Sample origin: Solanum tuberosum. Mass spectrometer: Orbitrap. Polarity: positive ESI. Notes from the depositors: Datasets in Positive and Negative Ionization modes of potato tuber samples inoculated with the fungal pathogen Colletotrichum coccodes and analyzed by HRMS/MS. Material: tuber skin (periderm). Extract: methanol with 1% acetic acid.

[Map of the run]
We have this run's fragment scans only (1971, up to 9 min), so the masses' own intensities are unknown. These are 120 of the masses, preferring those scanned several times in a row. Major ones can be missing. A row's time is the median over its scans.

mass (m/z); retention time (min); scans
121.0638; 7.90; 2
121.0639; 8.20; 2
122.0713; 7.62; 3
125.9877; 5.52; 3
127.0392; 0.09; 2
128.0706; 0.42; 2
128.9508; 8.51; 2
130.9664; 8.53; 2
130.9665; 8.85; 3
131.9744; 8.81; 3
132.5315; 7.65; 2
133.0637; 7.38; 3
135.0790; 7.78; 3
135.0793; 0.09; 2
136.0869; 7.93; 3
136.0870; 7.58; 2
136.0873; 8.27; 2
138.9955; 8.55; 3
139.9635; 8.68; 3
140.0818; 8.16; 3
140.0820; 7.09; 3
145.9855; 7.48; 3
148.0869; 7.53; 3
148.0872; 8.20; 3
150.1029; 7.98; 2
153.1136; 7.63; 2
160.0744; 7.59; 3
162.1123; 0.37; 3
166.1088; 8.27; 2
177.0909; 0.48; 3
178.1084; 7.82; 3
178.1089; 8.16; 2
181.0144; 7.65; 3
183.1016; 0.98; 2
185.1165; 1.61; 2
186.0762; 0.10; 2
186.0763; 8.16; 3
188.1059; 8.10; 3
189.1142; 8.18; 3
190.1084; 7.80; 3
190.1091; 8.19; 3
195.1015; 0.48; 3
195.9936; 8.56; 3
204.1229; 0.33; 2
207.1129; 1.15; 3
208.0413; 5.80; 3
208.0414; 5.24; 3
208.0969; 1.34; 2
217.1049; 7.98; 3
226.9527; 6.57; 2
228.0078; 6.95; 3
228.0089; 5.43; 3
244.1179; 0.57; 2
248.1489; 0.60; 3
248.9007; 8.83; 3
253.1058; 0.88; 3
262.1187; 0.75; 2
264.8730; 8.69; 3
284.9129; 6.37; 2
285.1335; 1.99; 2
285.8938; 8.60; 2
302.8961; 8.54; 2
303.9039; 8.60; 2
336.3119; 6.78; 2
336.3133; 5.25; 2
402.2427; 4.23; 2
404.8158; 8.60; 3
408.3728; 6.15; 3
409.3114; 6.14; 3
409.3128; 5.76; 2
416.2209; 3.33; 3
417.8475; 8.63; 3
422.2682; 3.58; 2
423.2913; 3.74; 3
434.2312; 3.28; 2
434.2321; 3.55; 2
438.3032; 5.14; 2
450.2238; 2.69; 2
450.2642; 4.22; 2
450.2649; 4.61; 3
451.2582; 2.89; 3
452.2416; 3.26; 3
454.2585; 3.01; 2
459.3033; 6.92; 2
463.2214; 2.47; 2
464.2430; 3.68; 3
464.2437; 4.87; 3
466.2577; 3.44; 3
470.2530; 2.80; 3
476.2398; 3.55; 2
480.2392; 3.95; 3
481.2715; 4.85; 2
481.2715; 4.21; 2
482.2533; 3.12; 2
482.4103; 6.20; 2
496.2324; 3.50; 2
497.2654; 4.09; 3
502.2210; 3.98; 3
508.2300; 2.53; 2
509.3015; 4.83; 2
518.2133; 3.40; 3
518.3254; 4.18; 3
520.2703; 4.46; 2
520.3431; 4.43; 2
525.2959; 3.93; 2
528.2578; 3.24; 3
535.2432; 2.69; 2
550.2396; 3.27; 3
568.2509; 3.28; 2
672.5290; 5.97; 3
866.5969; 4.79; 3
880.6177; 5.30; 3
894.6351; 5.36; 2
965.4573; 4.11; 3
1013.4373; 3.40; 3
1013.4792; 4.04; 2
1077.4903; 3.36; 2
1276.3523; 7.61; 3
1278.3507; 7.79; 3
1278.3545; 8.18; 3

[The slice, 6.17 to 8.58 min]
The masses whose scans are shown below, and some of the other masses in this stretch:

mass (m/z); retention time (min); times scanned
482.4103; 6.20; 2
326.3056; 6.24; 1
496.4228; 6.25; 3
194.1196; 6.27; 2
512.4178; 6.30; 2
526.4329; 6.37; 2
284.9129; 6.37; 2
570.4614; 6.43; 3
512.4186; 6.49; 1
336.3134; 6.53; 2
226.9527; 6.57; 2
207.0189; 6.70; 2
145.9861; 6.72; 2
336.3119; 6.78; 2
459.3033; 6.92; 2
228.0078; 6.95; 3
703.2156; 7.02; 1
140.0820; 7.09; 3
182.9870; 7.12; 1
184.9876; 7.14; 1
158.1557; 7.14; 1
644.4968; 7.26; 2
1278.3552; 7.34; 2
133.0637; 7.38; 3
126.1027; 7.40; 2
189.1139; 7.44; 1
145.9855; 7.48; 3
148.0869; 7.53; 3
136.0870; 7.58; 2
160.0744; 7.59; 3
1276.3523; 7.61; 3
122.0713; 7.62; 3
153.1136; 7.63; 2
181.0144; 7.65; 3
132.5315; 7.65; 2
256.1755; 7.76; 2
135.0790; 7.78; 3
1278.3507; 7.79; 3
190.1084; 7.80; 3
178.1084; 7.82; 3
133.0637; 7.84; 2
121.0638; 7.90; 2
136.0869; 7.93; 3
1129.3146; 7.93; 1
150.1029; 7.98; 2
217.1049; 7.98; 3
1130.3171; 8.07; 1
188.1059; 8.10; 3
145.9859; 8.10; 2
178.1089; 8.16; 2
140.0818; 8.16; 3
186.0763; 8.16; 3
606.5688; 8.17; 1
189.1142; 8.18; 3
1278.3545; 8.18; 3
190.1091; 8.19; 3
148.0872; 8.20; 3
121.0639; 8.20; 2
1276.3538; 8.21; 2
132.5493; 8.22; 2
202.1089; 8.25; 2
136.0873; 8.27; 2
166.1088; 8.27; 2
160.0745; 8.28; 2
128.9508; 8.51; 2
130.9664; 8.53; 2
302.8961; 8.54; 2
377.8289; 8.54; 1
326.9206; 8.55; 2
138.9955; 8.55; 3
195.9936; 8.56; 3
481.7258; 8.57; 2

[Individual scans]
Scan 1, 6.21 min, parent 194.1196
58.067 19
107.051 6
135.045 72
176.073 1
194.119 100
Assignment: Composition C11H16NO2+; not identified further. Estimated probability 0.92.
Annotated peaks:
135.045 = C8H7O2+ (loss of C3H9N)
194.119 = C11H16NO2+ precursor

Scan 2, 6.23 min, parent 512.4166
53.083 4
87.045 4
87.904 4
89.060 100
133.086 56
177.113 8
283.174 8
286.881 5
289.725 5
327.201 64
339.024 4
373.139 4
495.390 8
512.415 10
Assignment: C26H58NO8+; most likely C26H54O8 as [M+NH4]+. No structure assigned. Estimated probability 0.95. Class: Organooxygen compounds.
Annotated peaks:
89.060 = C4H9O2+
133.086 = C6H13O3+
177.113 = C8H17O4+
327.201 = C14H31O8+
495.390 = C26H55O8+ (loss of NH3)
512.415 = C26H58NO8+ precursor

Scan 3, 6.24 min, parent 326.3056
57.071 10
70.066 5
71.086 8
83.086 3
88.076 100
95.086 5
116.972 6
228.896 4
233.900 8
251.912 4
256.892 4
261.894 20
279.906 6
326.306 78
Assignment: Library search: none. Tentative formulas, best first: C20H40NO2+, score 0.67. If right, neutral C20H39NO2, [M+H]+. Under C20H40NO2+: assigned product ions: 95.086 C7H11+, 88.076 C4H10NO+, 71.086 C5H11+, 70.066 C4H8N+, 57.071 C4H9+.

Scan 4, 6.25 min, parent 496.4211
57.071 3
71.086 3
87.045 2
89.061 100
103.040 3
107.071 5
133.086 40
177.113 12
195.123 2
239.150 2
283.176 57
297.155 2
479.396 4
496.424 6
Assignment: C26H58NO7+; most likely C26H54O7 as [M+NH4]+. No structure assigned. Estimated probability 0.91. Class: Organooxygen compounds.
Annotated peaks:
107.071 = C4H11O3+
283.176 = C12H27O7+
479.396 = C26H55O7+ (loss of NH3)
496.424 = C26H58NO7+ precursor

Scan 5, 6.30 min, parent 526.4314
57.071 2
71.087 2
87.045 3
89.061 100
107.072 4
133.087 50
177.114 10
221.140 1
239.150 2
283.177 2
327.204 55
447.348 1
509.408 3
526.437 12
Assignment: C27H60NO8+; most likely C27H56O8 as [M+NH4]+. No structure assigned.

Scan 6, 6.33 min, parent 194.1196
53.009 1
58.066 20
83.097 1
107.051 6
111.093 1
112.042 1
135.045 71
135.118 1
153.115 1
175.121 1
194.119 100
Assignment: Composition C11H16NO2+; not identified further. Estimated probability 0.92.
Annotated peaks:
107.051 = C7H7O+ (loss of C4H9NO)
135.045 = C8H7O2+ (loss of C3H9N)
194.119 = C11H16NO2+ precursor

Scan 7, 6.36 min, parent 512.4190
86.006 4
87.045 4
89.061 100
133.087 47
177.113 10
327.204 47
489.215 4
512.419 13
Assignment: C26H58NO8+; most likely C26H54O8 as [M+NH4]+. No structure assigned. Estimated probability 0.96.
Annotated peaks:
89.061 = C4H9O2+
133.087 = C6H13O3+
177.113 = C8H17O4+
327.204 = C14H31O8+
512.419 = C26H58NO8+ precursor

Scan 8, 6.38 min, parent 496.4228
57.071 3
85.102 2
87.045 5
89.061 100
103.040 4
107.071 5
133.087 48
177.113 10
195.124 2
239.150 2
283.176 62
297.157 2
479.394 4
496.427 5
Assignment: C26H58NO7+; most likely C26H54O7 as [M+NH4]+. No structure assigned. Estimated probability 0.91. Class: Organooxygen compounds.
Annotated peaks:
87.045 = C4H7O2+
107.071 = C4H11O3+
283.176 = C12H27O7+
496.427 = C26H58NO7+ precursor

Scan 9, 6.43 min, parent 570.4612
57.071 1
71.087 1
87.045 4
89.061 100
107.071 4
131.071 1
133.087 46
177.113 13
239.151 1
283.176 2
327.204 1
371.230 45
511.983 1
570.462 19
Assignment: C29H64NO9+; most likely C29H60O9 as [M+NH4]+. No structure assigned. Estimated probability 0.96.
Annotated peaks:
89.061 = C4H9O2+
133.087 = C6H13O3+
177.113 = C8H17O4+
371.230 = C16H35O9+
570.462 = C29H64NO9+ precursor
Chance of each structure for C29H60O9 [M+NH4]+:
26% CCCCCCCCCCCC(C)OCCOCCOCCOCCOCCOCCOCCOCCO
14% CCCCCCCCCCCCCOCCOCCOCCOCCOCCOCCOCCOCCO
4% CCCCCCCCCCC(CC)OCCOCCOCCOCCOCCOCCOCCOCCO (in silico)
3% CCCCCCC(CCCCCC)OCCOCCOCCOCCOCCOCCOCCOCCO (in silico)
53% something else

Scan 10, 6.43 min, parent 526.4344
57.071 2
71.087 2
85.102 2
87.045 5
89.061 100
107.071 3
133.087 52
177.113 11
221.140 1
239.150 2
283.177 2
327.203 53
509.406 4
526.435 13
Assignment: C27H60NO8+; most likely C27H56O8 as [M+NH4]+. No structure assigned. Estimated probability 0.99. Class: Organooxygen compounds.
Annotated peaks:
87.045 = C4H7O2+
327.203 = C14H31O8+
509.406 = C27H57O8+ (loss of NH3)
526.435 = C27H60NO8+ precursor
Chance of each structure for C27H56O8 [M+NH4]+:
19% CCCCCCCCCCCCCOCCOCCOCCOCCOCCOCCOCCO
10% CCCCCCCCCCCC(C)OCCOCCOCCOCCOCCOCCOCCO (in silico)
71% something else

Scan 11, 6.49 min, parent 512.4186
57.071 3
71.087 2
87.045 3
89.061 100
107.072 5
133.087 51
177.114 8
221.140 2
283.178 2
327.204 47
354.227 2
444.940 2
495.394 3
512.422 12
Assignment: C26H58NO8+; most likely C26H54O8 as [M+NH4]+. No structure assigned.

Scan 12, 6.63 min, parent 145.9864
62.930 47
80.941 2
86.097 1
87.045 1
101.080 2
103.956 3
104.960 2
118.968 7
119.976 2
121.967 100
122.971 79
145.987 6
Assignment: Reads as inorganic or metal-containing ion. Estimated probability 0.80.

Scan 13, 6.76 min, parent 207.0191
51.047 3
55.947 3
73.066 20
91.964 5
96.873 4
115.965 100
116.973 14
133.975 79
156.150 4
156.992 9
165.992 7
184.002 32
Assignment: Reads as inorganic or metal-containing ion. Estimated probability 0.80.

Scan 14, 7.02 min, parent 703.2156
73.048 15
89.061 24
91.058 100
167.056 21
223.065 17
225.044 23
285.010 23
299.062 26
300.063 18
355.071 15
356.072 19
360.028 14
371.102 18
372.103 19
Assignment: Reads as siloxane background ion. This scan alone may not settle the call. Estimated probability 0.93.

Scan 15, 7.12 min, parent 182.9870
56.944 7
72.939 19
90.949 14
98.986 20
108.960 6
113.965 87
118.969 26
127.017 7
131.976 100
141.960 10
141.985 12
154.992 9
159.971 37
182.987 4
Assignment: Reads as inorganic or metal-containing ion. Estimated probability 0.80.

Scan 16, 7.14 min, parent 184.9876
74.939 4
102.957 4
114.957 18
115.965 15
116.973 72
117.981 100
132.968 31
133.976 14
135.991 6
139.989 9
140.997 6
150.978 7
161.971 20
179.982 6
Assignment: Reads as inorganic or metal-containing ion. Estimated probability 0.80.

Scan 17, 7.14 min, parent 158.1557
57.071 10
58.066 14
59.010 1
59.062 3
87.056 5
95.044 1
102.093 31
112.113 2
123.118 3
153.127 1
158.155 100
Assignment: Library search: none. No confident formula. Neutral losses: C4H8 to 102.093. Fragments with one fitting formula: 112.113 C7H14N+, 102.093 C5H12NO+.

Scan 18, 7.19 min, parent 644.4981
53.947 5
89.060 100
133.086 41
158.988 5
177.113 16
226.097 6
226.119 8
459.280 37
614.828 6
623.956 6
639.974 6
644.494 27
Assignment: C32H70NO11+; most likely C32H66O11 as [M+NH4]+. No structure assigned. Estimated probability 0.87. Class: Organooxygen compounds.
Annotated peaks:
89.060 = C4H9O2+
133.086 = C6H13O3+
177.113 = C8H17O4+
459.280 = C20H43O11+
644.494 = C32H70NO11+ precursor
Chance of each structure for C32H66O11 [M+NH4]+:
37% CCCCCCCCCCCCOCCOCCOCCOCCOCCOCCOCCOCCOCCOCCO
6% CC(C)CC(C)CC(CC(C)C)OCCOCCOCCOCCOCCOCCOCCOCCOCCOCCO
4% CCCCCCCCCCC(C)OCCOCCOCCOCCOCCOCCOCCOCCOCCOCCO (in silico)
53% something else

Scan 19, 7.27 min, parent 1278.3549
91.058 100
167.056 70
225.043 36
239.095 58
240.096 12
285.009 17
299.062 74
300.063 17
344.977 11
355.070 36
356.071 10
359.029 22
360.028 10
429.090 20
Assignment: Reads as siloxane background ion. Estimated probability 0.95.

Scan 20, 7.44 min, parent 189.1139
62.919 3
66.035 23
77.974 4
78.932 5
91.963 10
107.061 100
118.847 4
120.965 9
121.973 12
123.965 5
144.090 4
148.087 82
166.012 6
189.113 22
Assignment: Composition C10H13N4+; not identified further. This scan alone may not settle the call. Estimated probability 0.96.
Annotated peaks:
66.035 = C4H4N+
107.061 = C6H7N2+ (loss of C4H6N2)
148.087 = C8H10N3+ (loss of C2H3N)
189.113 = C10H13N4+ precursor

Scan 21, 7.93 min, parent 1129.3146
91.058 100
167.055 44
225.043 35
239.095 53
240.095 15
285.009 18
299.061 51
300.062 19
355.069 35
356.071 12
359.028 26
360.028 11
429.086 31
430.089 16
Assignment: Reads as siloxane background ion. Estimated probability 0.95.

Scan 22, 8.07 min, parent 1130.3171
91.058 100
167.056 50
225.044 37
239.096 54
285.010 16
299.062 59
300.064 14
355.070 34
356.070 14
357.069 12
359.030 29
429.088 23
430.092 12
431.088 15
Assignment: Reads as siloxane background ion. Estimated probability 0.95.

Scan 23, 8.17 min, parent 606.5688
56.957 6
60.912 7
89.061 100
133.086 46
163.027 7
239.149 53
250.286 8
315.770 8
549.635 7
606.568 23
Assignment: Tentative composition C35H76NO6+. Estimated probability 0.67.
Annotated peaks:
239.149 = C10H23O6+
606.568 = C35H76NO6+ precursor
Chance of each structure for C35H72O6 [M+NH4]+:
17% CCCCCCCCCCCCCCCCCCCCCCCCCOCCOCCOCCOCCOCCO (in silico)
83% something else

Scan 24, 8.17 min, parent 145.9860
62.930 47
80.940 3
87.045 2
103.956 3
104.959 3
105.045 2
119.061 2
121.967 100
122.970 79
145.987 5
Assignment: Reads as inorganic or metal-containing ion. Estimated probability 0.80.

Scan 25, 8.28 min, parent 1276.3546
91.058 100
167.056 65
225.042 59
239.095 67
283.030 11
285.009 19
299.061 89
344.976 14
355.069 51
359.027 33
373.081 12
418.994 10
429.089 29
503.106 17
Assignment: Reads as siloxane background ion. Estimated probability 0.95.

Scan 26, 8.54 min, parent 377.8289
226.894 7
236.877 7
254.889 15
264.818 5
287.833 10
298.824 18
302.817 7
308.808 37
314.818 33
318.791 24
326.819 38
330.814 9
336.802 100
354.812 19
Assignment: Reads as inorganic or metal-containing ion. Estimated probability 0.80.

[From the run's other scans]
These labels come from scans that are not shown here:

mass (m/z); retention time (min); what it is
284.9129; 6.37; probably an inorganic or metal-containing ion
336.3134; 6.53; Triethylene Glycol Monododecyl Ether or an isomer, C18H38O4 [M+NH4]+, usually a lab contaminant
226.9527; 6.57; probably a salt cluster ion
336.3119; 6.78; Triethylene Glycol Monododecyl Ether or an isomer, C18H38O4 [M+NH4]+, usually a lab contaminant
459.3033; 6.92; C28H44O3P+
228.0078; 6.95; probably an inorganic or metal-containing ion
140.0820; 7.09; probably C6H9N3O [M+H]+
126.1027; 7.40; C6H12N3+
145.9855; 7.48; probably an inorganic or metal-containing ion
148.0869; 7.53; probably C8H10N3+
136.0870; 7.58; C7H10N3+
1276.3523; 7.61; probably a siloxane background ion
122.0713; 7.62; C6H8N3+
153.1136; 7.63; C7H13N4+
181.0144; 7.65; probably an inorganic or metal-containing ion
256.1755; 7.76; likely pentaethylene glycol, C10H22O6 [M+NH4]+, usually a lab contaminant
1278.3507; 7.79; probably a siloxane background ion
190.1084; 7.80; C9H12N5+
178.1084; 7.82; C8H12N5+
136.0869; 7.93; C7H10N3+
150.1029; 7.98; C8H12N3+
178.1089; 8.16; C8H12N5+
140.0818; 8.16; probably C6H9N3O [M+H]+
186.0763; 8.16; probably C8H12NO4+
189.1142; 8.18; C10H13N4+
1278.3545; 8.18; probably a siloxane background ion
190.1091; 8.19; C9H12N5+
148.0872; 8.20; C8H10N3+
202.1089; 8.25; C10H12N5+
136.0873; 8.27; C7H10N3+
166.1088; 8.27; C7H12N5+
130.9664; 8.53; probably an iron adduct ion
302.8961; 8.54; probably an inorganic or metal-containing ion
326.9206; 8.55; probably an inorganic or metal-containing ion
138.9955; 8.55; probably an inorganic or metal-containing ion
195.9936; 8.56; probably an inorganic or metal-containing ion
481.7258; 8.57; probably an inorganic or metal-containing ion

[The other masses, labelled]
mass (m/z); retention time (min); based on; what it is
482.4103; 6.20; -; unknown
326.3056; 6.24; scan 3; unknown
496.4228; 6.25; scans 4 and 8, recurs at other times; probably C26H54O7 [M+NH4]+ (perhaps background, or a peak's tail)
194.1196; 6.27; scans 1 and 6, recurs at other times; C11H16NO2+ (perhaps background, or a peak's tail)
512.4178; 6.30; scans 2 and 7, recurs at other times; probably C26H54O8 [M+NH4]+ (perhaps background, or a peak's tail)
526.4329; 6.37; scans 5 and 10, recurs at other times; probably C27H56O8 [M+NH4]+ (perhaps background, or a peak's tail)
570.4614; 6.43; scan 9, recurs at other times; probably C29H60O9 [M+NH4]+ (perhaps background, or a peak's tail)
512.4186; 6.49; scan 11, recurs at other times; probably C26H54O8 [M+NH4]+ (perhaps background, or a peak's tail)
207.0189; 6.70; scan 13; probably an inorganic or metal-containing ion
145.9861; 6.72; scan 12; probably an inorganic or metal-containing ion
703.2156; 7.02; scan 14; probably a siloxane background ion
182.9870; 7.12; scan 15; probably an inorganic or metal-containing ion
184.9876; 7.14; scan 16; probably an inorganic or metal-containing ion
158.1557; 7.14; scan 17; unknown
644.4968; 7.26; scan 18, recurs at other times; probably C32H66O11 [M+NH4]+ (perhaps background, or a peak's tail)
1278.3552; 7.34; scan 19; probably a siloxane background ion
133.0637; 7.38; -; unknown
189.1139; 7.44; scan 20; probably C10H13N4+
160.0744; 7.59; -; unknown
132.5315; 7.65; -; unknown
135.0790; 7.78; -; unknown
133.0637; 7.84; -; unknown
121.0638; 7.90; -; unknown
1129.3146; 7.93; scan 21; probably a siloxane background ion
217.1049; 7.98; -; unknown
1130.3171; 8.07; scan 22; probably a siloxane background ion
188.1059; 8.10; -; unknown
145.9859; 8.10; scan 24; probably an inorganic or metal-containing ion
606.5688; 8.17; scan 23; tentatively C35H76NO6+
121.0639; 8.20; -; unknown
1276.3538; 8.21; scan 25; probably a siloxane background ion
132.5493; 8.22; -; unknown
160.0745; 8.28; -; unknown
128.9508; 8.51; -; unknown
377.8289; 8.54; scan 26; probably an inorganic or metal-containing ion